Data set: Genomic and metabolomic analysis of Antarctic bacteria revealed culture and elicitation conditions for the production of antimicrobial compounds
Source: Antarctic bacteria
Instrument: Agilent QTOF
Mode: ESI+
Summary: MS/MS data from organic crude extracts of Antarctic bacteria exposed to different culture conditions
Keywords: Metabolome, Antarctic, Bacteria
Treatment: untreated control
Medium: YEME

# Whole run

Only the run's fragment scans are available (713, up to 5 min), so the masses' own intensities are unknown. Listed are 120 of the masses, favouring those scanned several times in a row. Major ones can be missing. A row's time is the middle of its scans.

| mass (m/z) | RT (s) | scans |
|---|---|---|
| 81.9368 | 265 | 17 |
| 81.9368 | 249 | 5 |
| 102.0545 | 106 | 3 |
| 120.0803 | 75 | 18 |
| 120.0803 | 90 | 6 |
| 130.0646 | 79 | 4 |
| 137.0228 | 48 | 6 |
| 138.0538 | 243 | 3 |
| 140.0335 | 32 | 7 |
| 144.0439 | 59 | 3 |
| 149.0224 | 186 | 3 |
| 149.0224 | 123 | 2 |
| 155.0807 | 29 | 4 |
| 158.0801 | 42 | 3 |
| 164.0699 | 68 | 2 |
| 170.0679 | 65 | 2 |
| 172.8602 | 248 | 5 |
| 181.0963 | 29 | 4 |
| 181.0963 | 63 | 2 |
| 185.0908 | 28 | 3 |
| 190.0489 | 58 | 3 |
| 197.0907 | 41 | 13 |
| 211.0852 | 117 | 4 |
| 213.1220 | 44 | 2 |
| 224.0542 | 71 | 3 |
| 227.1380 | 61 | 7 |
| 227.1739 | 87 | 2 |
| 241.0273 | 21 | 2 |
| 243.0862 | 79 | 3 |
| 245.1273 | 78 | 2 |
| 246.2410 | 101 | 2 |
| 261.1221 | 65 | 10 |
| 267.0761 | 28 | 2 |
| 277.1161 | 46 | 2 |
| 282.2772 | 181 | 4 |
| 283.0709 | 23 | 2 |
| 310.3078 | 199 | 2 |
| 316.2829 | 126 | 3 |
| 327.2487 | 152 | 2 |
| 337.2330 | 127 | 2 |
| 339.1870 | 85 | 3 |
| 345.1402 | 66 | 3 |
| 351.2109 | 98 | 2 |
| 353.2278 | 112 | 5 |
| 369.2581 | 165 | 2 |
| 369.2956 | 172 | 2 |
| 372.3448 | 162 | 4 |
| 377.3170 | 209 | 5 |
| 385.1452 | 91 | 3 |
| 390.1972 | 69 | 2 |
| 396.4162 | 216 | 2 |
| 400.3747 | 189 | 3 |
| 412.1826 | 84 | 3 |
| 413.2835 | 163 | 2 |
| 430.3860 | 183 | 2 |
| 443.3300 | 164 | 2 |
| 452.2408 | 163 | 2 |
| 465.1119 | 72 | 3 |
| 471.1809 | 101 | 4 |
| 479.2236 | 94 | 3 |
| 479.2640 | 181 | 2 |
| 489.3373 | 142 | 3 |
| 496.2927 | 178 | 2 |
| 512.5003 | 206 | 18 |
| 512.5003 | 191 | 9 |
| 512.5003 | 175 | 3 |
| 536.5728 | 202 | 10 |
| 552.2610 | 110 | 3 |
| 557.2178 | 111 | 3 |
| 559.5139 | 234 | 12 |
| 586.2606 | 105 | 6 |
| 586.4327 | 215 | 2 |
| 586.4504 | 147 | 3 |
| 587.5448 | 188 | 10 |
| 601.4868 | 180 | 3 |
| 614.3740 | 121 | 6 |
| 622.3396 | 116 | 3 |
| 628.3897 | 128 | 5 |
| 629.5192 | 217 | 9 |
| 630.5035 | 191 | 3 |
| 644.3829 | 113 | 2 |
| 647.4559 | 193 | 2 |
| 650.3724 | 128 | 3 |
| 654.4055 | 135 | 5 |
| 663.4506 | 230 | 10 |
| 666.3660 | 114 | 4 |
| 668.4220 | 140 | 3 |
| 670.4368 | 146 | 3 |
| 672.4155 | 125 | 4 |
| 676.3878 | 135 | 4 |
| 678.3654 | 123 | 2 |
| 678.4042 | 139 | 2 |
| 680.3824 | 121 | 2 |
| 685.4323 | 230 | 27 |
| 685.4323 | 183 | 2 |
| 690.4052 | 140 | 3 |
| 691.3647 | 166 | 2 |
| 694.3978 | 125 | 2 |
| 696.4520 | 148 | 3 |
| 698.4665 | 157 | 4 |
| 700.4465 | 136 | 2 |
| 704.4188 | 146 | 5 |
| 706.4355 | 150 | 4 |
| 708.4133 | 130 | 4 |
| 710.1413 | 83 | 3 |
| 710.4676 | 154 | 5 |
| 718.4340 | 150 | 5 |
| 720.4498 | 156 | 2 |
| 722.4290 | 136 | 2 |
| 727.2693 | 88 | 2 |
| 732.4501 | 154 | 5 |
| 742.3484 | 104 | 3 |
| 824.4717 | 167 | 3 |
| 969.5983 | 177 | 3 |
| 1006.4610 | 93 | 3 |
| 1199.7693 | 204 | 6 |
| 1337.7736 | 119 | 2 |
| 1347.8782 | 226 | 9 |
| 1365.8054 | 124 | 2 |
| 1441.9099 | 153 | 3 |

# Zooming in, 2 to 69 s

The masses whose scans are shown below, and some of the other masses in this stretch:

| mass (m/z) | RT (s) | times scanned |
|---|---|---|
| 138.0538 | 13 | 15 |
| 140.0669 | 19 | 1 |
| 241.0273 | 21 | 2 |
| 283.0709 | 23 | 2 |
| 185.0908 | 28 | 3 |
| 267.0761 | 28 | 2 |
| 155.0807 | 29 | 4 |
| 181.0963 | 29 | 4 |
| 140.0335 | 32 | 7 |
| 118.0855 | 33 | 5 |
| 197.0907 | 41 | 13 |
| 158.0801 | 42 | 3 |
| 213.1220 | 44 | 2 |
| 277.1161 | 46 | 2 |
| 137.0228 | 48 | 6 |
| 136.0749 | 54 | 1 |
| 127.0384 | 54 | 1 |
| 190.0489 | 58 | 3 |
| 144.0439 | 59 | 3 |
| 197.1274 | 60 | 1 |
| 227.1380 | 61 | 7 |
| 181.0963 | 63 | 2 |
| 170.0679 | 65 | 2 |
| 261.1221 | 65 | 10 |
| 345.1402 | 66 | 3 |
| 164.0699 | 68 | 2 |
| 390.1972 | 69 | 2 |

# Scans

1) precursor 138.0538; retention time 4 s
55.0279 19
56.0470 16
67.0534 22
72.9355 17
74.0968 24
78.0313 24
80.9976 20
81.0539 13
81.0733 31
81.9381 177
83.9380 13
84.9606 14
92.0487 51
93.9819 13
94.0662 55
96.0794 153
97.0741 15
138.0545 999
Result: Ion formula probably C7H8NO2+.

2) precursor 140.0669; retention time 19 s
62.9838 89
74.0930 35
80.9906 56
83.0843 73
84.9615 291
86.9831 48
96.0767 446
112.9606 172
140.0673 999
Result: Ion formula probably C5H11NNaO2+. This scan alone may not settle the call.

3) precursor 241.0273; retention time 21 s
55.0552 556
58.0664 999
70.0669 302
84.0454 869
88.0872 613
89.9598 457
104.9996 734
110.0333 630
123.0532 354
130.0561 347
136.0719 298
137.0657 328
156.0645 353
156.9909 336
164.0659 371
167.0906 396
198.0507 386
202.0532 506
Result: By mass alone: 84.0454 C4H6NO+, 55.0552 C4H7+. Commonly read as 84.0454 (glutamate or glutamine fragment), though other structures fit. Candidate ion formulas, none certain: C9H9N2O4S+ 0.11. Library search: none.

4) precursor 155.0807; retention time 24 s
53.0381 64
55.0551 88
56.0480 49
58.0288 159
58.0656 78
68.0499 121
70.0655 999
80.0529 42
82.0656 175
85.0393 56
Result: Likely formula C7H10N2O2 ([M+H]+, ion C7H11N2O2+). Confidence 0.93. Likely class: Carboxylic acids and derivatives. This scan alone may not settle the call.
Peak formulas, by exact mass:
53.0381 = C4H5+ (loss of C3H6N2O2)
55.0551 = C4H7+ (loss of C3H4N2O2)
56.0480 = C3H6N+ (loss of C4H5NO2)
58.0288 = C2H4NO+ (loss of C5H7NO)
58.0656 = C3H8N+ (loss of C4H3NO2)
68.0499 = C4H6N+ (loss of C3H5NO2)
70.0655 = C4H8N+ (loss of C3H3NO2)
82.0656 = C5H8N+ (loss of C2H3NO2)
85.0393 = C3H5N2O+ (loss of C4H6O)
Chance of each structure for C7H10N2O2 [M+H]+:
Cyclo-prolylglycine, O=C1NCC(=O)N2CCCC12 0.35
3-prop-2-enylpiperazine-2,5-dione, C=CCC1NC(=O)CNC1=O 0.13
3-propan-2-ylidenepiperazine-2,5-dione, CC(C)=C1NC(=O)CNC1=O 0.06
6,7,8,8a-tetrahydro-4H-pyrrolo[1,2-a]pyrazine-1,3-dione, O=C1CN2CCCC2C(=O)N1 0.03
not listed 0.43

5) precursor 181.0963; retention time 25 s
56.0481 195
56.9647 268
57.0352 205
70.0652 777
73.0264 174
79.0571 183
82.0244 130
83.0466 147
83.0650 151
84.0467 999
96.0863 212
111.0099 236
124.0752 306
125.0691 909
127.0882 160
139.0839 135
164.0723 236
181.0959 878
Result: Ion formula probably C9H13N2O2+. Some main peaks are unassigned, so the spectrum may be mixed.

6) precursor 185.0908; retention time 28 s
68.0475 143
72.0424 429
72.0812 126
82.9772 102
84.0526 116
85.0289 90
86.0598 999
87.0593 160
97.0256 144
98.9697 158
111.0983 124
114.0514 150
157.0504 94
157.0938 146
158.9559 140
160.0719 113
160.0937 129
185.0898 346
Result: Likely formula C8H12N2O3 ([M+H]+, ion C8H13N2O3+).

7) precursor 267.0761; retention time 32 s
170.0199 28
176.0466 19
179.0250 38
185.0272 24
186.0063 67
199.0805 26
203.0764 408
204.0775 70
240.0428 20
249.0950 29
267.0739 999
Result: Ion formula probably C10H16N2NaO3S+. This scan alone may not settle the call. Confidence 0.69.
Peak formulas, by exact mass:
185.0272 = C8H9O3S+ (loss of C2H7N2Na)
203.0764 = C9H12N2NaO2+ (loss of CH4OS)
267.0739 = C10H16N2NaO3S+ (precursor)
Chance of each structure for C10H16N2O3S [M+Na]+:
Cyclo(L-Pro-OMet), C[S+]([O-])CCC1NC(=O)C2CCCN2C1=O 0.26
not listed 0.74

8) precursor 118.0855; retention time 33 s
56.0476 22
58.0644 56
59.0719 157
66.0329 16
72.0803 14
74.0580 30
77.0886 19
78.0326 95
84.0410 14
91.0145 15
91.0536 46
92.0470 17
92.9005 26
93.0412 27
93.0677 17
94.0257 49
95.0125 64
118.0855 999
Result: Composition C5H12NO2+; not identified further.

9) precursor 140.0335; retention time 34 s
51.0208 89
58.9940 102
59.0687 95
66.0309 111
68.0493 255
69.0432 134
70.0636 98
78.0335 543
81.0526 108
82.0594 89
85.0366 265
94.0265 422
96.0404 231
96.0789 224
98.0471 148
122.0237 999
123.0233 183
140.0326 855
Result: Likely formula C6H5NO3 ([M+H]+, ion C6H6NO3+).

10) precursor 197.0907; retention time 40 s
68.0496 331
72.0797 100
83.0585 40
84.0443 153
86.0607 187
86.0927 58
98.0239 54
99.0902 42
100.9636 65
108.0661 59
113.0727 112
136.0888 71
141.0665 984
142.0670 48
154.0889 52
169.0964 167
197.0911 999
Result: Composition C9H13N2O3+; not identified further. Confidence 0.99.
Peak formulas, by exact mass:
68.0496 = C4H6N+ (loss of C5H7NO3)
72.0797 = C4H10N+ (loss of C5H3NO3)
83.0585 = C4H7N2+ (loss of C5H6O3)
84.0443 = C4H6NO+ (loss of C5H7NO2)
86.0607 = C4H8NO+ (loss of C5H5NO2)
98.0239 = C4H4NO2+ (loss of C5H9NO)
99.0902 = C5H11N2+ (loss of C4H2O3)
108.0661 = C3H10NO3+ (loss of C6H3N)
141.0665 = C6H9N2O2+ (loss of C3H4O)
169.0964 = C8H13N2O2+ (loss of CO)
197.0911 = C9H13N2O3+ (precursor)
Chance of each structure:
CC=C1NC(=O)C2CC(O)CN2C1=O as [M+H]+ (in silico) 0.11
O=C1NC(CCO)C(=O)N2CC(O)CC12 as [M+H-H2O]+ 0.05
not listed 0.84

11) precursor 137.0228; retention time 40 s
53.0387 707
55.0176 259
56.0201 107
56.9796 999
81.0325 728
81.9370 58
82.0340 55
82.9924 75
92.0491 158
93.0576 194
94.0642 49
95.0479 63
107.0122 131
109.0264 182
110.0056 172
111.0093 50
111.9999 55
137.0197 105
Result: Composition C7H5O3+; not identified further. Confidence 0.98.
Peak formulas, by exact mass:
53.0387 = C4H5+ (loss of C3O3)
55.0176 = C3H3O+ (loss of C4H2O2)
81.0325 = C5H5O+ (loss of C2O2)
109.0264 = C6H5O2+ (loss of CO)

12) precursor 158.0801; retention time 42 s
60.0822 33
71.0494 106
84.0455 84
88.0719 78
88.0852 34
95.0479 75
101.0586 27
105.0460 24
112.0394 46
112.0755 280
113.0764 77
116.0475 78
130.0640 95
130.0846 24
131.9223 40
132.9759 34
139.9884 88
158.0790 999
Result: Composition C7H12NO3+; not identified further. Confidence 0.99.
Peak formulas, by exact mass:
60.0822 = C3H10N+ (loss of C4H2O3)
71.0494 = C4H7O+ (loss of C3H5NO2)
84.0455 = C4H6NO+ (loss of C3H6O2)
95.0479 = C6H7O+ (loss of CH5NO2)
101.0586 = C5H9O2+ (loss of C2H3NO)
112.0394 = C5H6NO2+ (loss of C2H6O)
112.0755 = C6H10NO+ (loss of CH2O2)
130.0846 = C6H12NO2+ (loss of CO)
158.0790 = C7H12NO3+ (precursor)

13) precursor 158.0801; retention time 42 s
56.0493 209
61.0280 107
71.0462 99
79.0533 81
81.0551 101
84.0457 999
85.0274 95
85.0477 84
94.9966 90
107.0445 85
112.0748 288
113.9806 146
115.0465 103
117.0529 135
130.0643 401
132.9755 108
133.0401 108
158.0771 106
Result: Composition C7H12NO3+; not identified further. Confidence 0.98.
Peak formulas, by exact mass:
56.0493 = C3H6N+ (loss of C4H6O3)
61.0280 = C2H5O2+ (loss of C5H7NO)
79.0533 = C6H7+ (loss of CH5NO3)
84.0457 = C4H6NO+ (loss of C3H6O2)
85.0274 = C4H5O2+ (loss of C3H7NO)
112.0748 = C6H10NO+ (loss of CH2O2)
117.0529 = C5H9O3+ (loss of C2H3N)

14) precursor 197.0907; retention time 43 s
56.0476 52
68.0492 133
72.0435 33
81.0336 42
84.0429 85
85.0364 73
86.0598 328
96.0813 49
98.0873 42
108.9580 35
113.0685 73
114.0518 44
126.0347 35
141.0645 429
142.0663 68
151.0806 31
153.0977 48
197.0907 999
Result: Composition C9H13N2O3+; not identified further. Confidence 0.99.
Peak formulas, by exact mass:
68.0492 = C4H6N+ (loss of C5H7NO3)
72.0435 = C3H6NO+ (loss of C6H7NO2)
81.0336 = C5H5O+ (loss of C4H8N2O2)
84.0429 = C4H6NO+ (loss of C5H7NO2)
86.0598 = C4H8NO+ (loss of C5H5NO2)
96.0813 = C6H10N+ (loss of C3H3NO3)
141.0645 = C6H9N2O2+ (loss of C3H4O)
197.0907 = C9H13N2O3+ (precursor)
Chance of each structure:
CC=C1NC(=O)C2CC(O)CN2C1=O as [M+H]+ (in silico) 0.11
O=C1NC(CCO)C(=O)N2CC(O)CC12 as [M+H-H2O]+ 0.05
not listed 0.84

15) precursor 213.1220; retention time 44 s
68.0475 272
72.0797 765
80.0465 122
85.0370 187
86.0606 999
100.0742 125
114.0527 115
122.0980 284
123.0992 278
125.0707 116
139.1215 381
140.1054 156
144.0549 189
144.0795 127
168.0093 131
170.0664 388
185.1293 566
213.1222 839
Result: Likely formula C10H16N2O3 ([M+H]+, ion C10H17N2O3+). Confidence 0.94.
Peak formulas, by exact mass:
72.0797 = C4H10N+ (loss of C6H7NO3)
86.0606 = C4H8NO+ (loss of C6H9NO2)
100.0742 = C5H10NO+ (loss of C5H7NO2)
125.0707 = C6H9N2O+ (loss of C4H8O2)
139.1215 = C8H15N2+ (loss of C2H2O3)
140.1054 = C8H14NO+ (loss of C2H3NO2)
185.1293 = C9H17N2O2+ (loss of CO)
213.1222 = C10H17N2O3+ (precursor)
Chance of each structure for C10H16N2O3 [M+H]+:
CC(C)C1NC(=O)C2CC(O)CN2C1=O 0.48
CC(C)C1NC(=O)C2C(O)CCN2C1=O 0.06
not listed 0.46

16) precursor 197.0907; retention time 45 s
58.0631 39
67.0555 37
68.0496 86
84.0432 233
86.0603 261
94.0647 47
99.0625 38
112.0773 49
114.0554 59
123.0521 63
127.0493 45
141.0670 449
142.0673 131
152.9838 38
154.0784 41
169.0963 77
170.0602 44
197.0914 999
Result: Composition C9H13N2O3+; not identified further. Confidence 0.99.
Peak formulas, by exact mass:
67.0555 = C5H7+ (loss of C4H6N2O3)
68.0496 = C4H6N+ (loss of C5H7NO3)
84.0432 = C4H6NO+ (loss of C5H7NO2)
86.0603 = C4H8NO+ (loss of C5H5NO2)
94.0647 = C6H8N+ (loss of C3H5NO3)
114.0554 = C5H8NO2+ (loss of C4H5NO)
127.0493 = C5H7N2O2+ (loss of C4H6O)
141.0670 = C6H9N2O2+ (loss of C3H4O)
169.0963 = C8H13N2O2+ (loss of CO)
197.0914 = C9H13N2O3+ (precursor)
Chance of each structure:
CC=C1NC(=O)C2CC(O)CN2C1=O as [M+H]+ (in silico) 0.11
O=C1NC(CCO)C(=O)N2CC(O)CC12 as [M+H-H2O]+ 0.05
not listed 0.84

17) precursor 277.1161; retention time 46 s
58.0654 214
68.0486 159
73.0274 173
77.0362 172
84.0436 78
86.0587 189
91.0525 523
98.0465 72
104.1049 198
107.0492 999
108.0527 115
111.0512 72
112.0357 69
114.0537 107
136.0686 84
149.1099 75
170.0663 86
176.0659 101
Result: Ion formula probably C14H17N2O4+. Confidence 0.58.
Peak formulas, by exact mass:
58.0654 = C3H8N+
68.0486 = C4H6N+
73.0274 = C3H5O2+
84.0436 = C4H6NO+ (loss of C10H11NO3)
86.0587 = C4H8NO+ (loss of C10H9NO3)
91.0525 = C7H7+ (loss of C7H10N2O4)
107.0492 = C7H7O+ (loss of C7H10N2O3)
114.0537 = C5H8NO2+ (loss of C9H9NO2)
Chance of each structure for C14H16N2O4 [M+H]+:
cyclo(3-Hydroxy-Pro-Tyr), O=C1NC(Cc2ccc(O)cc2)C(=O)N2CC(O)CC12 0.38
not listed 0.62

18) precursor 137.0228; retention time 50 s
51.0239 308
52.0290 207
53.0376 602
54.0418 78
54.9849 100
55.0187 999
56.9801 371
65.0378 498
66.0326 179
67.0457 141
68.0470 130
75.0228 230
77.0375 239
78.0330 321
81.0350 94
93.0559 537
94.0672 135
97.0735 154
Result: Composition C7H5O3+; not identified further. Confidence 0.90.
Peak formulas, by exact mass:
51.0239 = C4H3+ (loss of C3H2O3)
53.0376 = C4H5+ (loss of C3O3)
55.0187 = C3H3O+ (loss of C4H2O2)
65.0378 = C5H5+ (loss of C2O3)
Chance of each structure for C7H4O3 [M+H]+:
1,3-benzodioxol-2-one, O=c1oc2ccccc2o1 0.14
furo[3,4-b]pyran-5-one, O=c1occ2occcc1-2 0.04
2-oxabicyclo[4.2.0]octa-1(6),3-diene-5,8-dione, O=C1Cc2c1occc2=O 0.04
not listed 0.78

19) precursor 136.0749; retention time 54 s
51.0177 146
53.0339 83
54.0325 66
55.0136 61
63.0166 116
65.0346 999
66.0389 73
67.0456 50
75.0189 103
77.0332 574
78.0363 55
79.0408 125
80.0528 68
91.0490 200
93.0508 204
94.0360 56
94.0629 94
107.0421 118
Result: Composition C8H10NO+; not identified further. This scan alone may not settle the call. Some main peaks are unassigned, so the spectrum may be mixed.

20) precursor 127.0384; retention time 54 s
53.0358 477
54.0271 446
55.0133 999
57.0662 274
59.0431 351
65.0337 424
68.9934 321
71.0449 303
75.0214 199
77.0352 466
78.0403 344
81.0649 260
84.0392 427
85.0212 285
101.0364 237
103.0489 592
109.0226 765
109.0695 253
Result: No formula scored well. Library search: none.

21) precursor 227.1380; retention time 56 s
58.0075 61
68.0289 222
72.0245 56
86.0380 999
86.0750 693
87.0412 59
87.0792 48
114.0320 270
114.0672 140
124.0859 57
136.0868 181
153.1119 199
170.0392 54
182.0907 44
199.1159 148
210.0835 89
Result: Composition C11H19N2O3+; not identified further. This scan alone may not settle the call. Some main peaks are unassigned, so the spectrum may be mixed.

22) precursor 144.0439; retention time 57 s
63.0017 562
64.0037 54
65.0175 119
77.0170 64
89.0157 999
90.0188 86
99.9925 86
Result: Ion formula probably C9H6NO+. This scan alone may not settle the call. Some main peaks are unassigned, so the spectrum may be mixed.

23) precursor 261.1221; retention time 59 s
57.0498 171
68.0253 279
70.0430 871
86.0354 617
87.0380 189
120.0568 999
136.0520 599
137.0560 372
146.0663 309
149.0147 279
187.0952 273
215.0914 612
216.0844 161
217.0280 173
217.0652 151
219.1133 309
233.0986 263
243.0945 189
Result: Composition C14H17N2O3+; not identified further. This scan alone may not settle the call.

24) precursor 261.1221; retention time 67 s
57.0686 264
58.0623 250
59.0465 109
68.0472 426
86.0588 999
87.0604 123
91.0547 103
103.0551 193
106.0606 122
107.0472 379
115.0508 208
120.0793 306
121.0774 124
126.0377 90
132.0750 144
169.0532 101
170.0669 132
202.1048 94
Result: Likely formula C14H16N2O3 ([M+H]+, ion C14H17N2O3+). Confidence 0.84. Likely class: Carboxylic acids and derivatives.
Peak formulas, by exact mass:
57.0686 = C4H9+
86.0588 = C4H8NO+ (loss of C10H9NO2)
91.0547 = C7H7+ (loss of C7H10N2O3)
103.0551 = C8H7+ (loss of C6H10N2O3)
107.0472 = C7H7O+ (loss of C7H10N2O2)
115.0508 = C4H7N2O2+ (loss of C10H10O)
120.0793 = C8H10N+ (loss of C6H7NO3)
Chance of each structure for C14H16N2O3 [M+H]+:
O=C1NC(Cc2ccccc2)C(=O)N2CCC(O)C12 0.12
3S-hydroxylcyclo(S-Pro-S-Phe), O=C1NC(Cc2ccccc2)C(=O)N2C(O)CCC12 0.04
cyclo(-L-Phe-D-6-Hyp), O=C1C(Cc2ccccc2)N=C(O)C2(O)CCCN12 0.03
not listed 0.81

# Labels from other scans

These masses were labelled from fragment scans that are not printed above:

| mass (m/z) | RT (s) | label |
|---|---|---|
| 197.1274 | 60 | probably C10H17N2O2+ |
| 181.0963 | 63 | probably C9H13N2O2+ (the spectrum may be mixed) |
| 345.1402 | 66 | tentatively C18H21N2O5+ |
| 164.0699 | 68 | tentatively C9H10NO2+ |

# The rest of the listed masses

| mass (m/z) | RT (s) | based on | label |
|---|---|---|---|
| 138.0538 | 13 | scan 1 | tentatively C7H8NO2+ |
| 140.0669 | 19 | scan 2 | tentatively C5H11NNaO2+ |
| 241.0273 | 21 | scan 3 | unlabelled |
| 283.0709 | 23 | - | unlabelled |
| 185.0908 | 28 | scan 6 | probably C8H12N2O3 [M+H]+ |
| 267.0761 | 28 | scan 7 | tentatively C10H16N2NaO3S+ |
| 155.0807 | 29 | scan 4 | probably C7H10N2O2 [M+H]+ |
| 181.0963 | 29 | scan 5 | tentatively C9H13N2O2+ (the spectrum may be mixed) |
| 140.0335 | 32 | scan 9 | probably C6H5NO3 [M+H]+ |
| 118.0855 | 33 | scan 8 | probably C5H12NO2+ |
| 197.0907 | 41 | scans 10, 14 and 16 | C9H13N2O3+ |
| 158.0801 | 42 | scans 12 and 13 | C7H12NO3+ |
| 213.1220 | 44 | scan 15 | probably C10H16N2O3 [M+H]+ |
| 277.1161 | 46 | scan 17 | tentatively C14H17N2O4+ |
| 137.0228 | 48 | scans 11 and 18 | C7H5O3+ |
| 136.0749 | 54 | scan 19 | probably C8H10NO+ (the spectrum may be mixed) |
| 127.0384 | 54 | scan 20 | unlabelled |
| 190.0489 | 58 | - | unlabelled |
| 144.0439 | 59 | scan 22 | tentatively C9H6NO+ (the spectrum may be mixed) |
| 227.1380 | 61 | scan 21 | probably C11H19N2O3+ (the spectrum may be mixed) |
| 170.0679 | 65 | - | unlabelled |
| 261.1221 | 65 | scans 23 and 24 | probably C14H16N2O3 [M+H]+ |
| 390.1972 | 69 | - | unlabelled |